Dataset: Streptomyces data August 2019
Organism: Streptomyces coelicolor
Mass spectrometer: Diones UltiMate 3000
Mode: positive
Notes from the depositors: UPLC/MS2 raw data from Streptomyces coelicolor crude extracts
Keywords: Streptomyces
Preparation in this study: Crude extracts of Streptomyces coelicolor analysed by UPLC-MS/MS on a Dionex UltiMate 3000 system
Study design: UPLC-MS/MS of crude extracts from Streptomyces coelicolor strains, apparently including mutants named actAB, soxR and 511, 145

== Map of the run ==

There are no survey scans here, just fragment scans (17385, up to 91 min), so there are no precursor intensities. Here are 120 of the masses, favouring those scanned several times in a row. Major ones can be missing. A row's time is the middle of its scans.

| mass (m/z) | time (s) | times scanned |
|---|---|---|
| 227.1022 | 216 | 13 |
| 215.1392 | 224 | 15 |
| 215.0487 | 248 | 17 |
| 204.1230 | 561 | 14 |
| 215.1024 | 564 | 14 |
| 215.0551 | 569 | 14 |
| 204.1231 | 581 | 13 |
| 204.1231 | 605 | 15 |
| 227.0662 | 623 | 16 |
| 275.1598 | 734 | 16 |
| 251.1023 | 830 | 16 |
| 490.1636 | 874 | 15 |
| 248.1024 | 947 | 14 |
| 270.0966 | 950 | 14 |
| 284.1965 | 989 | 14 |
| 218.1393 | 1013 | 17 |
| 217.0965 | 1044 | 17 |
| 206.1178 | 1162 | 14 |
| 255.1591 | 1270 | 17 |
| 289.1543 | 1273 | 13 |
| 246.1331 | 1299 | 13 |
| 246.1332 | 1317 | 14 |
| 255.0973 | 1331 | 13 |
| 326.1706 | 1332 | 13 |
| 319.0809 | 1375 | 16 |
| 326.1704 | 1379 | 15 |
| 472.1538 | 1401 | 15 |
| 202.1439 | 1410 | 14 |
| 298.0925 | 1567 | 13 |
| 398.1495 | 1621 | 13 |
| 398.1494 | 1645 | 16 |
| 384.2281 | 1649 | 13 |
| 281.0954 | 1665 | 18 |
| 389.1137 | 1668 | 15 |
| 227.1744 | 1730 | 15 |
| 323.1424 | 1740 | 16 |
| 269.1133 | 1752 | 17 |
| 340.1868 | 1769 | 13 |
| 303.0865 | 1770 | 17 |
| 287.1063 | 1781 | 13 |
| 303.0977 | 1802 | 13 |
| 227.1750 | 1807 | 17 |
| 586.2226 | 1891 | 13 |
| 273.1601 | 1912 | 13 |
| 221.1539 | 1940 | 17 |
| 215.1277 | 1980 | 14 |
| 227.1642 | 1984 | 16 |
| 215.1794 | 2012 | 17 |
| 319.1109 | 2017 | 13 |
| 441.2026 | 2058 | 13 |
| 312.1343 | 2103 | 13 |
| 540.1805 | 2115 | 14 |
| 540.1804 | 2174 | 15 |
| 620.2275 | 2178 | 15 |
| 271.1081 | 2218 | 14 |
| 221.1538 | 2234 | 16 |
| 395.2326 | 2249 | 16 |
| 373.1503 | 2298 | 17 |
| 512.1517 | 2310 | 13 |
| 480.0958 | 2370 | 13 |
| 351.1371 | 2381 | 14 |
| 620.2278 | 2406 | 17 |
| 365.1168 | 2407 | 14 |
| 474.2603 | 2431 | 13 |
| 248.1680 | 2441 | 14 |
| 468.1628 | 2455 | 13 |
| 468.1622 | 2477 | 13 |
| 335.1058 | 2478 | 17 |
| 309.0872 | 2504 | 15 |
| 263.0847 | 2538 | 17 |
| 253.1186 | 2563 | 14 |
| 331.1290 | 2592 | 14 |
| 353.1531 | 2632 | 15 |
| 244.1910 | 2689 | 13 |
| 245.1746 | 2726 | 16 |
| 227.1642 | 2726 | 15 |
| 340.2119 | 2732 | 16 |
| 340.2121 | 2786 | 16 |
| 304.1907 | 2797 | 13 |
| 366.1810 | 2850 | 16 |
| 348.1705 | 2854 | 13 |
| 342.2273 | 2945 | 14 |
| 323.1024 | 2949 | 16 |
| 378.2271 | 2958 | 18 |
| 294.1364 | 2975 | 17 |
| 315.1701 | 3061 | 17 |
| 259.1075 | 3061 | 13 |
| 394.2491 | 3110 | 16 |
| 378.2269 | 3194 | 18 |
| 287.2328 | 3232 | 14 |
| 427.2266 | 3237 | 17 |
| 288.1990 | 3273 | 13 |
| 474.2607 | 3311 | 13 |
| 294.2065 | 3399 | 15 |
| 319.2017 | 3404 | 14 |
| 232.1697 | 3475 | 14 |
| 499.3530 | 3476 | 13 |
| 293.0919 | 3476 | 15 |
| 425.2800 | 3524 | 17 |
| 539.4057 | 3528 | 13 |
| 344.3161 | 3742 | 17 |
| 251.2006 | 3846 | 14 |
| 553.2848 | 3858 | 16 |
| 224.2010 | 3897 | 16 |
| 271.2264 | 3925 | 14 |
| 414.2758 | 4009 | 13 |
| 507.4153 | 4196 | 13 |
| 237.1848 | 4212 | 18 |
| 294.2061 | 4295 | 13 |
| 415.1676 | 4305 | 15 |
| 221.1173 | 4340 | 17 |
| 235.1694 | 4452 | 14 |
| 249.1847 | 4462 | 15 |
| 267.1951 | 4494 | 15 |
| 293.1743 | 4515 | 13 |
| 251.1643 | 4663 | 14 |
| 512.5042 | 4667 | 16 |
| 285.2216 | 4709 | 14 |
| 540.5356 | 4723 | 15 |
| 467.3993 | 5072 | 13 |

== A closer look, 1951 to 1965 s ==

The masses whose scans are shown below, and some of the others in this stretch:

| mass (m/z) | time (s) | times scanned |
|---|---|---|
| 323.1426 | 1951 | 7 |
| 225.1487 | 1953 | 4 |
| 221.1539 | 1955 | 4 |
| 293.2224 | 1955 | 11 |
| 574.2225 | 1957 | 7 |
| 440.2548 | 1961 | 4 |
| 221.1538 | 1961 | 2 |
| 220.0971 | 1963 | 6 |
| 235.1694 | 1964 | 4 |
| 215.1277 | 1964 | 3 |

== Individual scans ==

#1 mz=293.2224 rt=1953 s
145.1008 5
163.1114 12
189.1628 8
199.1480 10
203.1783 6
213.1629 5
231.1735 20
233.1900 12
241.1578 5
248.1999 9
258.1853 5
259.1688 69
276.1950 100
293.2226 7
The ion is C17H29N2O2+.
Annotated peaks: 293.2226 C17H29N2O2+ precursor | 276.1950 C17H26NO2+ (NH3 lost) | 258.1853 C17H24NO+ (H2O + NH3 lost) | 248.1999 C16H26NO+ (CH3NO lost) | 233.1900 C16H25O+ (CH4N2O lost) | 231.1735 C16H23O+ (CH6N2O lost) | 213.1629 C16H21+ | 203.1783 C15H23+ (C2H6N2O2 lost) | 199.1480 C15H19+ | 189.1628 C14H21+ | 163.1114 C11H15O+ | 145.1008 C11H13+

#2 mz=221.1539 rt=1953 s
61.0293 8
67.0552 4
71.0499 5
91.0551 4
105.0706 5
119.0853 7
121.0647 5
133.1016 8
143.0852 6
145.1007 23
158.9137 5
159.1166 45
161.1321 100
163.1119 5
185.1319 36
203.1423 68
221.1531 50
C14H21O2+; most likely C14H20O2 as [M+H]+. No structure assigned.
Annotated peaks: 221.1531 C14H21O2+ precursor | 203.1423 C14H19O+ (H2O lost) | 185.1319 C14H17+ (2 H2O lost) | 163.1119 C11H15O+ (C3H6O lost) | 161.1321 C12H17+ (C2H4O2 lost) | 159.1166 C12H15+ (C2H6O2 lost) | 145.1007 C11H13+ (C3H8O2 lost) | 143.0852 C11H11+ | 133.1016 C10H13+ (C4H8O2 lost) | 121.0647 C8H9O+ | 119.0853 C9H11+ | 105.0706 C8H9+ | 91.0551 C7H7+ | 71.0499 C4H7O+ | 67.0552 C5H7+ | 61.0293 C2H5O2+

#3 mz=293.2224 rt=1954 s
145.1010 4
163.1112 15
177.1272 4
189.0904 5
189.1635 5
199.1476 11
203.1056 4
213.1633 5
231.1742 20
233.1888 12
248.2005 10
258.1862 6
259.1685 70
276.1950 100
The ion is C17H29N2O2+.
Annotated peaks: 276.1950 C17H26NO2+ (NH3 lost) | 258.1862 C17H24NO+ (H2O + NH3 lost) | 248.2005 C16H26NO+ (CH3NO lost) | 233.1888 C16H25O+ (CH4N2O lost) | 231.1742 C16H23O+ (CH6N2O lost) | 213.1633 C16H21+ | 199.1476 C15H19+ | 189.1635 C14H21+ | 177.1272 C12H17O+ | 163.1112 C11H15O+ | 145.1010 C11H13+

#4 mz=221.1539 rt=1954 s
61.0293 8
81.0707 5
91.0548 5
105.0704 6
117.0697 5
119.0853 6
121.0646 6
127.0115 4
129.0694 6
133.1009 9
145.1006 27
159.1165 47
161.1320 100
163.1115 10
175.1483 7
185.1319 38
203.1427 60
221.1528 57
The ion is C14H21O2+.
Annotated peaks: 221.1528 C14H21O2+ precursor | 203.1427 C14H19O+ (H2O lost) | 185.1319 C14H17+ (2 H2O lost) | 175.1483 C13H19+ (CH2O2 lost) | 163.1115 C11H15O+ (C3H6O lost) | 161.1320 C12H17+ (C2H4O2 lost) | 159.1165 C12H15+ (C2H6O2 lost) | 145.1006 C11H13+ (C3H8O2 lost) | 133.1009 C10H13+ (C4H8O2 lost) | 121.0646 C8H9O+ | 119.0853 C9H11+ | 117.0697 C9H9+ | 105.0704 C8H9+ | 91.0548 C7H7+ | 81.0707 C6H9+ | 61.0293 C2H5O2+

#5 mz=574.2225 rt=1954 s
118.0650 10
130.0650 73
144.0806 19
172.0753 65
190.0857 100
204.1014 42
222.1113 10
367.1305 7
Fragments with one fitting formula: 144.0806 C10H10N+, 130.0650 C9H8N+, 118.0650 C8H8N+. Commonly read as 130.0650 (indole methylene), though other structures fit. Ranked ion formulas (unconfirmed): C36H32NO6+ 0.11.

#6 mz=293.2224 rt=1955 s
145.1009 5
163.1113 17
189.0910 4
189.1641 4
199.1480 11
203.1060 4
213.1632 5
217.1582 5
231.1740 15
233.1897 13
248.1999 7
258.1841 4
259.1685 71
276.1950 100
The ion is C17H29N2O2+.
Annotated peaks: 276.1950 C17H26NO2+ (NH3 lost) | 258.1841 C17H24NO+ (H2O + NH3 lost) | 248.1999 C16H26NO+ (CH3NO lost) | 233.1897 C16H25O+ (CH4N2O lost) | 231.1740 C16H23O+ (CH6N2O lost) | 217.1582 C15H21O+ (C2H8N2O lost) | 213.1632 C16H21+ | 199.1480 C15H19+ | 189.1641 C14H21+ | 163.1113 C11H15O+ | 145.1009 C11H13+

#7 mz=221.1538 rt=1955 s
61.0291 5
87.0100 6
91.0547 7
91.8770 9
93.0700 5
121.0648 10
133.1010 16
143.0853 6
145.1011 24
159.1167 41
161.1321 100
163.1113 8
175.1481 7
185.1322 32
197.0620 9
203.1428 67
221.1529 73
The ion is C14H21O2+.
Annotated peaks: 221.1529 C14H21O2+ precursor | 203.1428 C14H19O+ (H2O lost) | 185.1322 C14H17+ (2 H2O lost) | 175.1481 C13H19+ (CH2O2 lost) | 163.1113 C11H15O+ (C3H6O lost) | 161.1321 C12H17+ (C2H4O2 lost) | 159.1167 C12H15+ (C2H6O2 lost) | 145.1011 C11H13+ (C3H8O2 lost) | 143.0853 C11H11+ | 133.1010 C10H13+ (C4H8O2 lost) | 121.0648 C8H9O+ | 93.0700 C7H9+ | 91.0547 C7H7+ | 61.0291 C2H5O2+

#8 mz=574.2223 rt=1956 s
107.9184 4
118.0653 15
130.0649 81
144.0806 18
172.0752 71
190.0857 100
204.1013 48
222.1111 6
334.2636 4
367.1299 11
Fragments with one fitting formula: 144.0806 C10H10N+, 130.0649 C9H8N+, 118.0653 C8H8N+. Commonly read as 130.0649 (indole methylene), though other structures fit. Ranked ion formulas (unconfirmed): C22H37N3NaO13+ 0.13; C28H36N3O8S+ 0.09.

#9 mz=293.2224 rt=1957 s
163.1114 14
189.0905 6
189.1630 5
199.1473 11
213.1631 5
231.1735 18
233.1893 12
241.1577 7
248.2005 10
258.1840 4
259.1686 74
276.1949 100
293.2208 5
The ion is C17H29N2O2+.
Annotated peaks: 293.2208 C17H29N2O2+ precursor | 276.1949 C17H26NO2+ (NH3 lost) | 258.1840 C17H24NO+ (H2O + NH3 lost) | 248.2005 C16H26NO+ (CH3NO lost) | 233.1893 C16H25O+ (CH4N2O lost) | 231.1735 C16H23O+ (CH6N2O lost) | 213.1631 C16H21+ | 199.1473 C15H19+ | 189.1630 C14H21+ | 163.1114 C11H15O+

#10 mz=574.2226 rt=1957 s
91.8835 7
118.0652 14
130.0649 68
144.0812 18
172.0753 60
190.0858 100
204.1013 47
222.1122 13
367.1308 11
Fragments with one fitting formula: 144.0812 C10H10N+, 130.0649 C9H8N+, 118.0652 C8H8N+. Commonly read as 130.0649 (indole methylene), though other structures fit. Ranked ion formulas (unconfirmed): C36H32NO6+ 0.11.

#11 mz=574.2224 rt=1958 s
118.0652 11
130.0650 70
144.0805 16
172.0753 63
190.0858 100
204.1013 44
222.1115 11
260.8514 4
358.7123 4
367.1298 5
Fragments with one fitting formula: 144.0805 C10H10N+, 130.0650 C9H8N+, 118.0652 C8H8N+. Commonly read as 130.0650 (indole methylene), though other structures fit. Ranked ion formulas (unconfirmed): C36H32NO6+ 0.14.

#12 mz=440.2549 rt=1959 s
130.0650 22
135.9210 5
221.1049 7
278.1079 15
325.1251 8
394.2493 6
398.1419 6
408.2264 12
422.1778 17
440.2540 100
Neutral losses: CH4O to 408.2264, CH2O2 to 394.2493. Fragments with one fitting formula: 130.0650 C9H8N+. Commonly read as 130.0650 (indole methylene), though other structures fit.

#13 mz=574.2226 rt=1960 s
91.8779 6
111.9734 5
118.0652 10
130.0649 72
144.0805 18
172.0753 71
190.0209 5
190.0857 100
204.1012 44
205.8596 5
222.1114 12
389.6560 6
Fragments with one fitting formula: 144.0805 C10H10N+, 130.0649 C9H8N+, 118.0652 C8H8N+. Commonly read as 130.0649 (indole methylene), though other structures fit. Ranked ion formulas (unconfirmed): C36H32NO6+ 0.27.

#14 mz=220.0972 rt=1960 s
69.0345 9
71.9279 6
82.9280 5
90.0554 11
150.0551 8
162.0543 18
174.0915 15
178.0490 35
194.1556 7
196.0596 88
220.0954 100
Ion formula probably C12H14NO3+.
Annotated peaks: 220.0954 C12H14NO3+ precursor | 178.0490 C9H8NO3+ (C3H6 lost) | 174.0915 C11H12NO+ (CH2O2 lost) | 162.0543 C9H8NO2+ (C3H6O lost) | 150.0551 C8H8NO2+ (C4H6O lost) | 90.0554 C3H8NO2+ | 69.0345 C4H5O+

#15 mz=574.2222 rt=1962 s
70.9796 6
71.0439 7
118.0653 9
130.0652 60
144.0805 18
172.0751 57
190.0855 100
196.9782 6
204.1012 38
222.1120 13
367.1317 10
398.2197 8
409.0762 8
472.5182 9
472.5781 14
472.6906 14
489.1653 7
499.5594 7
Fragments with one fitting formula: 144.0805 C10H10N+, 130.0652 C9H8N+, 118.0653 C8H8N+. Commonly read as 130.0652 (indole methylene), though other structures fit.

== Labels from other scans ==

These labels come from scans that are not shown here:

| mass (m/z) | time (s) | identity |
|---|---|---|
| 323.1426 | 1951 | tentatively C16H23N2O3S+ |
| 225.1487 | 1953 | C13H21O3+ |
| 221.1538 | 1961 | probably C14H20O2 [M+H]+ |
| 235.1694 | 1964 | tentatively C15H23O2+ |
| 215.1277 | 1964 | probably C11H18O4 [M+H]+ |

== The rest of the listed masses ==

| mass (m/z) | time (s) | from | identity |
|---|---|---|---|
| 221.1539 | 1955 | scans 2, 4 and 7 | probably C14H20O2 [M+H]+ |
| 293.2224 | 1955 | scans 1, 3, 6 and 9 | C17H29N2O2+ |
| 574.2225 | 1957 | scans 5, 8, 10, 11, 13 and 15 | unknown |
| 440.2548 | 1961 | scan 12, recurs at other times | unknown (perhaps background, or a peak's tail) |
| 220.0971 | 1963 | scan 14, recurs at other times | tentatively C12H14NO3+ (perhaps background, or a peak's tail) |